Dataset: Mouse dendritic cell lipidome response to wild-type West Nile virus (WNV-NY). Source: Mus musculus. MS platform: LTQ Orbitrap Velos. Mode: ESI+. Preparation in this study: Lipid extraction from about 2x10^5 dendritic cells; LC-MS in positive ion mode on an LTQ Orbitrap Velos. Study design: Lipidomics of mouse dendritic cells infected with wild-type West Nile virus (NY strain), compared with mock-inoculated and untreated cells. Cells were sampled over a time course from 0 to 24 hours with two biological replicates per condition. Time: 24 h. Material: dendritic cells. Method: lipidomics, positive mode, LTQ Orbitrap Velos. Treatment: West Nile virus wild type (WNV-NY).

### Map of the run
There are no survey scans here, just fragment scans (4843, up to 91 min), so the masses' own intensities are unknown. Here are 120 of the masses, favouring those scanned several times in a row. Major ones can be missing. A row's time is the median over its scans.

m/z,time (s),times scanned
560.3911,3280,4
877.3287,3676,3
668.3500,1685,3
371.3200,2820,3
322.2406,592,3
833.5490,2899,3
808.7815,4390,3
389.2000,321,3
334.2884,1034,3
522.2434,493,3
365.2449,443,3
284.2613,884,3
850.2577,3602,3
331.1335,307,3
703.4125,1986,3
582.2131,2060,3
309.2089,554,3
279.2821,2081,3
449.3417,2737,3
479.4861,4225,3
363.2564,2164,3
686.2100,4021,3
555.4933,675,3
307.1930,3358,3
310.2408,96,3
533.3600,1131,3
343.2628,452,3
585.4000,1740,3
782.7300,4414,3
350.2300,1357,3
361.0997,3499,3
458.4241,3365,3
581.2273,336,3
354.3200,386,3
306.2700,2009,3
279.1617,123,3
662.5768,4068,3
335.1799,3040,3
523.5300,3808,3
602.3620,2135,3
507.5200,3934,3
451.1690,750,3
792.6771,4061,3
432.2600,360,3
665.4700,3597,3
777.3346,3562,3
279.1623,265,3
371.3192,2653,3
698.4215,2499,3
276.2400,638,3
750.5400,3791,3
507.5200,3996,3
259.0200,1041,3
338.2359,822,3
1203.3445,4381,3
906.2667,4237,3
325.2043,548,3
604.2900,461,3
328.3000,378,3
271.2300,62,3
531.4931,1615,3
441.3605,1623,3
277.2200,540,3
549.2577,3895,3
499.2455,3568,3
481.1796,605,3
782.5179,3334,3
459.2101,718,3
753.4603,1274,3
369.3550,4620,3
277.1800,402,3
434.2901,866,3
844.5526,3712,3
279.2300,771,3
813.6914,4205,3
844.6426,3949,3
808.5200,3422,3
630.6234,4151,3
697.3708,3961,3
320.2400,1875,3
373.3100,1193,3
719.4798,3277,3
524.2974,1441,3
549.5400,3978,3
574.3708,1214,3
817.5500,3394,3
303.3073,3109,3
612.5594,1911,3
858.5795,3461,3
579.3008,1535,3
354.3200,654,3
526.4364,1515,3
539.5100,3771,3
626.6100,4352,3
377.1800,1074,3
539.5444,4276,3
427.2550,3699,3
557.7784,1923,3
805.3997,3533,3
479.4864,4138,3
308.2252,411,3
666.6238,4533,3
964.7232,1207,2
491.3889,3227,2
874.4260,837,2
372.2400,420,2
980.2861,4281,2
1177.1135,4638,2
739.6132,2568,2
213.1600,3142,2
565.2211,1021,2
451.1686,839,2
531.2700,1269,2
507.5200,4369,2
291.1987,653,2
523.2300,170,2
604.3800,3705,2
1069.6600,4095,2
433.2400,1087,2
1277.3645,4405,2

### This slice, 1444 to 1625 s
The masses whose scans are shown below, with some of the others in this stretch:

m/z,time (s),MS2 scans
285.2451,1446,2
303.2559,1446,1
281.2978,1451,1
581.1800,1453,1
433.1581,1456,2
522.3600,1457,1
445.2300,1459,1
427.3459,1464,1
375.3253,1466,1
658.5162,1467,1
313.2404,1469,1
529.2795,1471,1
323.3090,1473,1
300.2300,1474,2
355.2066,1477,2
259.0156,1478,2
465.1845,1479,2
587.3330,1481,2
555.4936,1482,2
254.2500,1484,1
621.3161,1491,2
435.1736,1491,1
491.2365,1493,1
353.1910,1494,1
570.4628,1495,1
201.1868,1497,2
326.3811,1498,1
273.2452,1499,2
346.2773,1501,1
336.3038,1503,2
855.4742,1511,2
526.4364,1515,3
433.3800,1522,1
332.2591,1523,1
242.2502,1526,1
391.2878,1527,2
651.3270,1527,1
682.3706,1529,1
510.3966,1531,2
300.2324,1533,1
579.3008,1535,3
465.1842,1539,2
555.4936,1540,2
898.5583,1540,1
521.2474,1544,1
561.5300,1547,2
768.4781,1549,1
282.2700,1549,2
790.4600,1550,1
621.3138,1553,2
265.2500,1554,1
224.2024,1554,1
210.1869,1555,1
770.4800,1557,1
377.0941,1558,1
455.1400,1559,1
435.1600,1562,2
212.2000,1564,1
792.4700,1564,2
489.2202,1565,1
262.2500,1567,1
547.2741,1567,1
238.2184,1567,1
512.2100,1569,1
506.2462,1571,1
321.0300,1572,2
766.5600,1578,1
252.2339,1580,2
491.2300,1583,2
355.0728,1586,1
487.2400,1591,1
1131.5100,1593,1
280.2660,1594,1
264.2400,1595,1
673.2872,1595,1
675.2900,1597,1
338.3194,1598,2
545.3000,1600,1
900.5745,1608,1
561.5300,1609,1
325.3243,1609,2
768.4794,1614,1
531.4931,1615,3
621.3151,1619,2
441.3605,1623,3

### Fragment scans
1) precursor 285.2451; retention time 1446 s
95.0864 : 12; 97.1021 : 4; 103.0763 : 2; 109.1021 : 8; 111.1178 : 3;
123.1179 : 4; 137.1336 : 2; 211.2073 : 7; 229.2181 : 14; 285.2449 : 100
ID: Composition C17H33O3+; not identified further. Estimated probability 1.00. Likely class: Glycerolipids.
Peak assignments:
285.2449 C17H33O3+ (precursor)
229.2181 C14H29O2+ (loss of C3H4O)
211.2073 C14H27O+ (loss of C3H6O2)
137.1336 C10H17+
123.1179 C9H15+
111.1178 C8H15+
109.1021 C8H13+
103.0763 C5H11O2+
97.1021 C7H13+
95.0864 C7H11+

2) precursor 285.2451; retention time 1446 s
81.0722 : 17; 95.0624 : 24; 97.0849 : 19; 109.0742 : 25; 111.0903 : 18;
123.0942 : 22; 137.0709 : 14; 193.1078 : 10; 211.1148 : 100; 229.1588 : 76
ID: Composition C17H33O3+; not identified further. A better scan would help confirm this. Much of the strong signal is not assigned to this ion.

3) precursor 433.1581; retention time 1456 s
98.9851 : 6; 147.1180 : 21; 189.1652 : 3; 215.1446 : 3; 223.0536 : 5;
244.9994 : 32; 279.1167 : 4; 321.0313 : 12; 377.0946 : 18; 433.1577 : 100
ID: Mass differences fit C4H8 to 377.0946. Small ions: 147.1180 C11H15+. Ranked ion formulas (unconfirmed): C19H31O7P2+, score 0.22.

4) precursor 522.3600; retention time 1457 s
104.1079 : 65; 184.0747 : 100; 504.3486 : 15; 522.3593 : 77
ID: lysophosphatidylcholine; LPC 18:1; C26H52NO7P; [M+H]+.
Peak assignments:
522.3593 C26H53NO7P+ (precursor)
504.3486 C26H51NO6P+ (loss of H2O)
184.0747 C5H15NO4P+
104.1079 C5H14NO+

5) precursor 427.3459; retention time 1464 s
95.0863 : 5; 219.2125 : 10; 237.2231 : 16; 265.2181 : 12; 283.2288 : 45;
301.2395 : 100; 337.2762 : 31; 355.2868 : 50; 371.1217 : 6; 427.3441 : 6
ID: Ion C25H47O5+, likely [M+H]+ of C25H46O5; structure open. Estimated probability 0.75.
Peak assignments:
427.3441 C25H47O5+ (precursor)
355.2868 C21H39O4+ (loss of C4H8O)
337.2762 C21H37O3+ (loss of C4H10O2)
301.2395 C17H33O4+
283.2288 C17H31O3+
265.2181 C17H29O2+
237.2231 C16H29O+
219.2125 C16H27+
95.0863 C7H11+

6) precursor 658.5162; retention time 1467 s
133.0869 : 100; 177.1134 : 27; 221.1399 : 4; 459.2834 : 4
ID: Ion C33H72NO11+, likely [M+NH4]+ of C33H68O11; structure open. Estimated probability 0.96. Likely class: Organooxygen compounds.
Peak assignments:
459.2834 C20H43O11+
221.1399 C10H21O5+
177.1134 C8H17O4+
133.0869 C6H13O3+
Ranked candidates for C33H68O11 [M+NH4]+:
CC(C)CCCCCCCCCCOCCOCCOCCOCCOCCOCCOCCOCCOCCOCCO, p=0.24
C13-Alcohol-10-ethoxylate, CCCCCCCCCCCCCOCCOCCOCCOCCOCCOCCOCCOCCOCCOCCO, p=0.20
none of these, p=0.56

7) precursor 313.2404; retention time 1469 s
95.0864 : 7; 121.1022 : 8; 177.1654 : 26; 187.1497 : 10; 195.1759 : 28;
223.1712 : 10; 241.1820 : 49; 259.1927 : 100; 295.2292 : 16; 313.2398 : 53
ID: Best ion formula, uncertain: C18H33O4+. Estimated probability 0.67.
Peak assignments:
313.2398 C18H33O4+ (precursor)
295.2292 C18H31O3+ (loss of H2O)
259.1927 C14H27O4+ (loss of C4H6)
241.1820 C14H25O3+ (loss of C4H8O)
223.1712 C14H23O2+ (loss of C4H10O2)
195.1759 C13H23O+
177.1654 C13H21+
121.1022 C9H13+
95.0864 C7H11+
Ranked candidates for C18H32O4 [M+H]+:
1,6-dioxacycloicosane-7,20-dione, O=C1CCCCCCCCCCCCC(=O)OCCCCO1, p=0.23
none of these, p=0.77

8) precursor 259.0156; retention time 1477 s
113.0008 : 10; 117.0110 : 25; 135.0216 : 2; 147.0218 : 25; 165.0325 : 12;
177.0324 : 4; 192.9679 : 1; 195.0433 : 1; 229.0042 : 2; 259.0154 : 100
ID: Reads as calcium adduct ion (CaC5H14NO6Cl+). Estimated probability 0.64.

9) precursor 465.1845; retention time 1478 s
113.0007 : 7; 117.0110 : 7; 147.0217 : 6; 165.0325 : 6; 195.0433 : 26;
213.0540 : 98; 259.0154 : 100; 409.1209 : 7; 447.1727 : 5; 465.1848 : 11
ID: Ranked ion formulas (unconfirmed): C20H35O8P2+, score 0.71. Top candidate: [M+H]+ of C20H34O8P2. If C20H35O8P2+: assigned ions: 447.1727 C20H33O7P2+, 409.1209 C16H27O8P2+, 259.0154 C6H13O7P2+, 195.0433 C6H12O5P+, 165.0325 C5H10O4P+, 147.0217 C5H8O3P+, 113.0007 CH6O4P+.

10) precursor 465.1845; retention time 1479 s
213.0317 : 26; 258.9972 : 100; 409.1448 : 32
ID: Not annotated.

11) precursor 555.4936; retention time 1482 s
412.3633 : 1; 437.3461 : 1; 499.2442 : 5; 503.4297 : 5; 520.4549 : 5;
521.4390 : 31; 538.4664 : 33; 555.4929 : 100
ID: Best ion formula, uncertain: C36H63N2O2+. A better scan would help confirm this.

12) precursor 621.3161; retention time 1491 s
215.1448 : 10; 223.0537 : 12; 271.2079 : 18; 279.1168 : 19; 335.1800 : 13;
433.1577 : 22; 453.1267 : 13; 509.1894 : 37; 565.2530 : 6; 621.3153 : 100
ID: Ion C33H51O7P2+, likely [M+H]+ of C33H50O7P2; structure open. Estimated probability 0.96. Likely class: Benzene and substituted derivatives.
Peak assignments:
621.3153 C33H51O7P2+ (precursor)
565.2530 C29H43O7P2+ (loss of C4H8)
509.1894 C25H35O7P2+
453.1267 C21H27O7P2+
433.1577 C19H31O7P2+
335.1800 C19H28O3P+
279.1168 C15H20O3P+
271.2079 C19H27O+
223.0537 C11H12O3P+
215.1448 C15H19O+

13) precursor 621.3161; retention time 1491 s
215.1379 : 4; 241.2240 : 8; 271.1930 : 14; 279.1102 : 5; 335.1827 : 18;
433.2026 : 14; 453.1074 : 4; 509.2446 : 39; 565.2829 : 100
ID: Composition C33H51O7P2+; not identified further. A better scan would help confirm this.

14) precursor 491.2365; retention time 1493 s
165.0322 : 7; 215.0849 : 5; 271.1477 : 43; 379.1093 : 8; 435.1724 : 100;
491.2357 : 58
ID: Mass differences fit C4H8 to 435.1724. Ranked ion formulas (unconfirmed): C23H41O7P2+, score 0.76. Top candidate: [M+H]+ of C23H40O7P2. If C23H41O7P2+: assigned product ions: 435.1724 C19H33O7P2+, 379.1093 C15H25O7P2+, 271.1477 C14H24O3P+, 215.0849 C10H16O3P+, 165.0322 C5H10O4P+.

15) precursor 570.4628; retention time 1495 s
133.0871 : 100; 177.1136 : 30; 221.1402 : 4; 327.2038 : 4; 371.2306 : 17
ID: Ion C29H64NO9+, likely [M+NH4]+ of C29H60O9; structure open. Estimated probability 0.92. Likely class: Organooxygen compounds.
Peak assignments:
371.2306 C16H35O9+
327.2038 C14H31O8+
221.1402 C10H21O5+
177.1136 C8H17O4+
133.0871 C6H13O3+
Ranked candidates for C29H60O9 [M+NH4]+:
CCCCCCCCCCCC(C)OCCOCCOCCOCCOCCOCCOCCOCCO, p=0.27
CCCCCCCCCCCCCOCCOCCOCCOCCOCCOCCOCCOCCO, p=0.18
none of these, p=0.55

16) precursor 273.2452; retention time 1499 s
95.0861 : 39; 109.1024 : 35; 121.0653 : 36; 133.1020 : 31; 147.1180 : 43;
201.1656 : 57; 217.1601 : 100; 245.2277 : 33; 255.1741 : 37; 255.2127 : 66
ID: No confident match or formula.

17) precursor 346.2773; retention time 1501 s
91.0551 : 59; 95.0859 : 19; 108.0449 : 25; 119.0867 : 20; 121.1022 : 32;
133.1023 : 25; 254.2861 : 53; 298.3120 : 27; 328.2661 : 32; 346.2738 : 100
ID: Composition C22H36NO2+; not identified further. Estimated probability 1.00.
Peak assignments:
346.2738 C22H36NO2+ (precursor)
328.2661 C22H34NO+ (loss of H2O)
133.1023 C10H13+
121.1022 C9H13+
119.0867 C9H11+
108.0449 C6H6NO+
95.0859 C7H11+
91.0551 C7H7+

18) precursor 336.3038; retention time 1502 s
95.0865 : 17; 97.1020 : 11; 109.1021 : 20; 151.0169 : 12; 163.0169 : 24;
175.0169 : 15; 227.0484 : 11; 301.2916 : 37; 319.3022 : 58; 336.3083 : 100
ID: Small ions: 109.1021 C8H13+, 97.1020 C7H13+, 95.0865 C7H11+.

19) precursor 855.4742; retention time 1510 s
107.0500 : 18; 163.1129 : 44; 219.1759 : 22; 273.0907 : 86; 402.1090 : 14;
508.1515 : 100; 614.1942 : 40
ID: Small ions: 163.1129 C11H15O+, 107.0500 C7H7O+.

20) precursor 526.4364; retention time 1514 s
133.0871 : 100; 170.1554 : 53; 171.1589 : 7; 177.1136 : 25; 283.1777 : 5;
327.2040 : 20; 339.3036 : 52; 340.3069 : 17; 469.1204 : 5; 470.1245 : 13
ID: Best ion formula, uncertain: C27H60NO8+. The call may need more than this one scan. Estimated probability 0.64.
Peak assignments:
327.2040 C14H31O8+
283.1777 C12H27O7+
170.1554 C10H20NO+

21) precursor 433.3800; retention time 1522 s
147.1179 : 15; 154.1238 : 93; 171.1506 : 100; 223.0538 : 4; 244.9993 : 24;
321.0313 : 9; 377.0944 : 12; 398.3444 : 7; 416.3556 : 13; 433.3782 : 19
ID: Small ions: 171.1506 C9H19N2O+, 154.1238 C9H16NO+, 147.1179 C11H15+.

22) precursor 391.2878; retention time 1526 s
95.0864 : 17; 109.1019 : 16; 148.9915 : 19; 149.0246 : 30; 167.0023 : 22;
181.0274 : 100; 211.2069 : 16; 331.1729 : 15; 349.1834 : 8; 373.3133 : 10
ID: Best ion formula, uncertain: C24H39O4+.

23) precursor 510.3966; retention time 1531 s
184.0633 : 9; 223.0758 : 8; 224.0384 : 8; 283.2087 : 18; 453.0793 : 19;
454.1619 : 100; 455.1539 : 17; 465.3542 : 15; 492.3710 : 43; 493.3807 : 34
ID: Composition C26H57NO6P+; not identified further. A better scan would help confirm this.

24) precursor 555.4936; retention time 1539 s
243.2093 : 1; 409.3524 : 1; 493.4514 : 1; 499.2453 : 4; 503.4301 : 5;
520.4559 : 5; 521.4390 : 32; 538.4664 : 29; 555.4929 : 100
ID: Mass differences fit NH3 to 538.4664, H2O + NH3 to 520.4559. Ranked ion formulas (unconfirmed): C36H63N2O2+, score 0.60. Top candidate: [M+H]+ of C36H62N2O2. If C36H63N2O2+: assigned product ions: 538.4664 C36H60NO2+, 520.4559 C36H58NO+, 243.2093 C13H27N2O2+.

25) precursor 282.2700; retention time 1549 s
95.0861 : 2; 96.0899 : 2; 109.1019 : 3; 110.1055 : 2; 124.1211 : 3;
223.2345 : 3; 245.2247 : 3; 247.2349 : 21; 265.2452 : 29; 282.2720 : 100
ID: Unassigned.

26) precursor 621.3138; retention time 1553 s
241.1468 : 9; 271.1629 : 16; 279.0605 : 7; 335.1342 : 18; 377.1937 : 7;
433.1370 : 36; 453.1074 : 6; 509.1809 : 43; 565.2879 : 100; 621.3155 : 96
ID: Ion C33H51O7P2+, likely [M+H]+ of C33H50O7P2; structure open. Estimated probability 0.89. Likely class: Benzene and substituted derivatives. A better scan would help confirm this.
Peak assignments:
621.3155 C33H51O7P2+ (precursor)
565.2879 C30H47O6P2+ (loss of C3H4O)
433.1370 C22H27O5P2+
Ranked candidates for C33H50O7P2 [M+H]+:
CC(C)(C)c1ccc(OP2OCC3(CO2)COP(=O)(Oc2ccc(C(C)(C)C)cc2C(C)(C)C)OC3)c(C(C)(C)C)c1, p=0.29
CC(C)(C)c1ccc(OP2(=O)OCC3(CO2)COP(=O)(c2ccc(C(C)(C)C)cc2C(C)(C)C)OC3)c(C(C)(C)C)c1 (in silico), p=0.03
none of these, p=0.68

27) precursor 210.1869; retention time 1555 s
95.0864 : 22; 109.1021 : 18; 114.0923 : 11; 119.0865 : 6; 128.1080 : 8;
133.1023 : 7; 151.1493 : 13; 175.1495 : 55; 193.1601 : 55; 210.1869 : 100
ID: Composition C13H24NO+; not identified further. Estimated probability 0.99.
Peak assignments:
210.1869 C13H24NO+ (precursor)
193.1601 C13H21O+ (loss of NH3)
175.1495 C13H19+ (loss of H2O + NH3)
151.1493 C11H19+ (loss of C2H5NO)
133.1023 C10H13+
128.1080 C7H14NO+ (loss of C6H10)
114.0923 C6H12NO+ (loss of C7H12)
109.1021 C8H13+
95.0864 C7H11+

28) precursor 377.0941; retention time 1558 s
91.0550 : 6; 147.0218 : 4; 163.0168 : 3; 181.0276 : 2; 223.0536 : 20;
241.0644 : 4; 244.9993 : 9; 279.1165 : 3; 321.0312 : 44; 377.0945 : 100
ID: Reads as metal adduct ion. Estimated probability 0.66.

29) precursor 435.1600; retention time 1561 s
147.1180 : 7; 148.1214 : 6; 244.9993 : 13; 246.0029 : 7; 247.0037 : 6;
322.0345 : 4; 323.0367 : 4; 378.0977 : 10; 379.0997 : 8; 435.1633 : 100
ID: Small ions: 147.1180 C11H15+.

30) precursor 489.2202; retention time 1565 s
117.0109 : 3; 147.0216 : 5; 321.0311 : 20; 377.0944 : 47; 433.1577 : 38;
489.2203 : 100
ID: Mass differences fit C4H8 to 433.1577. Ranked ion formulas (unconfirmed): C23H39O7P2+, score 0.27; C28H35NaO4P+, score 0.10.

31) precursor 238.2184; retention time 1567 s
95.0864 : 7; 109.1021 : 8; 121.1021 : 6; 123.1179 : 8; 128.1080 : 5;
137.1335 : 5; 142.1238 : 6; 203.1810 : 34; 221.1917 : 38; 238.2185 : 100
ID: Composition C15H28NO+; not identified further. Estimated probability 0.99.
Peak assignments:
238.2185 C15H28NO+ (precursor)
221.1917 C15H25O+ (loss of NH3)
203.1810 C15H23+ (loss of H2O + NH3)
142.1238 C8H16NO+ (loss of C7H12)
137.1335 C10H17+
128.1080 C7H14NO+
123.1179 C9H15+
121.1021 C9H13+
109.1021 C8H13+
95.0864 C7H11+

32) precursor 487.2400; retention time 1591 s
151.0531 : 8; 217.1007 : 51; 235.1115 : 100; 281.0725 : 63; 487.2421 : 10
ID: Ranked ion formulas (unconfirmed): C24H41O6P2+, score 0.49.

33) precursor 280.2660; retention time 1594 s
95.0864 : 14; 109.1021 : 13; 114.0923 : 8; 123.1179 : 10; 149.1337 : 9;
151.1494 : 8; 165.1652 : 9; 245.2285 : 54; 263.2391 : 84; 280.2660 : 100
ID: Composition C18H34NO+; not identified further. Estimated probability 1.00.
Peak assignments:
280.2660 C18H34NO+ (precursor)
263.2391 C18H31O+ (loss of NH3)
245.2285 C18H29+ (loss of H2O + NH3)
165.1652 C12H21+
151.1494 C11H19+
149.1337 C11H17+
123.1179 C9H15+
114.0923 C6H12NO+
109.1021 C8H13+
95.0864 C7H11+

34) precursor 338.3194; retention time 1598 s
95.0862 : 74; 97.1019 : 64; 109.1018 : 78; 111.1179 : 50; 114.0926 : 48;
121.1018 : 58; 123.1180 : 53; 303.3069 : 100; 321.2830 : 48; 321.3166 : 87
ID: Small ions: 123.1180 C9H15+, 121.1018 C9H13+, 114.0926 C6H12NO+, 111.1179 C8H15+, 109.1018 C8H13+, 97.1019 C7H13+, 95.0862 C7H11+.

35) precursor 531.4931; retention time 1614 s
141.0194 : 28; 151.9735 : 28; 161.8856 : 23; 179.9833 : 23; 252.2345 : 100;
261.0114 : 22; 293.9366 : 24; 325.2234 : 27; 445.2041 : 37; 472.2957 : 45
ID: Best ion formula, uncertain: C34H63N2O2+.

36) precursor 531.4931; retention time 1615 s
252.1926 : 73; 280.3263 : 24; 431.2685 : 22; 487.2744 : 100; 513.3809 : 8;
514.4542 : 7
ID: Best ion formula, uncertain: C34H63N2O2+. A better scan would help confirm this. Much of the strong signal is not assigned to this ion.

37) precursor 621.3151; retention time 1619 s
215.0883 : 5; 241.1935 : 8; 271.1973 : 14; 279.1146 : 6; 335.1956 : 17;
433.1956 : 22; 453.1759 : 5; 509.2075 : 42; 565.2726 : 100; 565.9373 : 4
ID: Composition C33H51O7P2+; not identified further. A better scan would help confirm this. Much of the strong signal is not assigned to this ion.

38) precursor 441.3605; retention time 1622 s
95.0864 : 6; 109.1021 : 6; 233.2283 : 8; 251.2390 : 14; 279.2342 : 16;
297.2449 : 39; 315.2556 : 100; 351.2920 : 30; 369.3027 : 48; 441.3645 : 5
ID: Ion C26H49O5+; neutral C26H48O5, RDBE 3; structure open.
Peak assignments:
441.3645 C26H49O5+ (precursor)
369.3027 C22H41O4+ (loss of C4H8O)
351.2920 C22H39O3+ (loss of C4H10O2)
315.2556 C18H35O4+
297.2449 C18H33O3+
279.2342 C18H31O2+
251.2390 C17H31O+
233.2283 C17H29+
109.1021 C8H13+
95.0864 C7H11+

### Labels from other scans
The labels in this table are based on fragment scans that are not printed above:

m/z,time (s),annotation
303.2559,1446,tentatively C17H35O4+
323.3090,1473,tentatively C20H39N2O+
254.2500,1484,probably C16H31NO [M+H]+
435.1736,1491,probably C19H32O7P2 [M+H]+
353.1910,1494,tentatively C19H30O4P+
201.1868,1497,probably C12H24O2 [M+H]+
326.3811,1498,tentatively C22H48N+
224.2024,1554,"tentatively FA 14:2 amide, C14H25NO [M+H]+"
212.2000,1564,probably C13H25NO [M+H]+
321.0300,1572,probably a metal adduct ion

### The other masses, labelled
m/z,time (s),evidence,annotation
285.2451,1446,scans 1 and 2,C17H33O3+
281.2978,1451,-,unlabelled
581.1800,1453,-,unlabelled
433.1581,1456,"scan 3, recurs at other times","unlabelled (perhaps background, or a peak's tail)"
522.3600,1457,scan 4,"LPC 18:1, C26H52NO7P [M+H]+"
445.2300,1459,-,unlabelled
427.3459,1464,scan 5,probably C25H46O5 [M+H]+
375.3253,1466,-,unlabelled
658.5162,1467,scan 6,probably C33H68O11 [M+NH4]+
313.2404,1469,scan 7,tentatively C18H33O4+
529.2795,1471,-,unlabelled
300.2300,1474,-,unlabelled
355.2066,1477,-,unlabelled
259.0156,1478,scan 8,probably a calcium adduct ion
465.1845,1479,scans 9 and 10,unlabelled
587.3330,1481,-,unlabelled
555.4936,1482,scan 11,tentatively C36H63N2O2+
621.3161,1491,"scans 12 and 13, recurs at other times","probably C33H50O7P2 [M+H]+ (perhaps background, or a peak's tail)"
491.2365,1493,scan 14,unlabelled
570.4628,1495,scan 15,probably C29H60O9 [M+NH4]+
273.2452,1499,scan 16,unlabelled
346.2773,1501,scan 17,C22H36NO2+
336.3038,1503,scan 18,unlabelled
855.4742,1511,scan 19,unlabelled
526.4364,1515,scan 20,tentatively C27H60NO8+
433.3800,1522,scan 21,unlabelled
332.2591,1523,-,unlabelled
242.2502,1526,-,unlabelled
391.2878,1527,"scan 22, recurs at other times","tentatively C24H39O4+ (perhaps background, or a peak's tail)"
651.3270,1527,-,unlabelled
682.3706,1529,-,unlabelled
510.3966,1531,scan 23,probably C26H57NO6P+
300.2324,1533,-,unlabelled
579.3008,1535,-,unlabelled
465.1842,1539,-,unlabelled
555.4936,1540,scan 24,unlabelled
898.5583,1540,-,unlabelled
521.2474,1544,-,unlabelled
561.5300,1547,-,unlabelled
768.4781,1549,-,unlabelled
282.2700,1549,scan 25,unlabelled
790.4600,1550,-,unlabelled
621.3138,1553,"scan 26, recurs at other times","probably C33H50O7P2 [M+H]+ (perhaps background, or a peak's tail)"
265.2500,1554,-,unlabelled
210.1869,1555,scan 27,C13H24NO+
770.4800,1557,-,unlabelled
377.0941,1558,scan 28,probably a metal adduct ion
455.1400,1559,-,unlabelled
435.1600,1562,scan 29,unlabelled
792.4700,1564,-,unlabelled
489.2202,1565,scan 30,unlabelled
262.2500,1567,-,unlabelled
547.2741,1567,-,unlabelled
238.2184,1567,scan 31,C15H28NO+
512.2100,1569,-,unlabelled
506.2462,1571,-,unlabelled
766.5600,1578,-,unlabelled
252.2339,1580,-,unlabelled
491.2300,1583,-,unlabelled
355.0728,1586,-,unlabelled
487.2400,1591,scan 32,unlabelled
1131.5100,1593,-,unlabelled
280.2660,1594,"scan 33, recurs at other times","C18H34NO+ (perhaps background, or a peak's tail)"
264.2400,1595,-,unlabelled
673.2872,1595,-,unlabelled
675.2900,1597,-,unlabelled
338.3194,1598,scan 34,unlabelled
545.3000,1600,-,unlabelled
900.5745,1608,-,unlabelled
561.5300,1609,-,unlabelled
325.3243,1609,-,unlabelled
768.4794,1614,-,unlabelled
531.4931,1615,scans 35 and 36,tentatively C34H63N2O2+
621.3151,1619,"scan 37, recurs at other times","probably C33H51O7P2+ (the spectrum may be mixed) (perhaps background, or a peak's tail)"
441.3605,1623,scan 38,C26H49O5+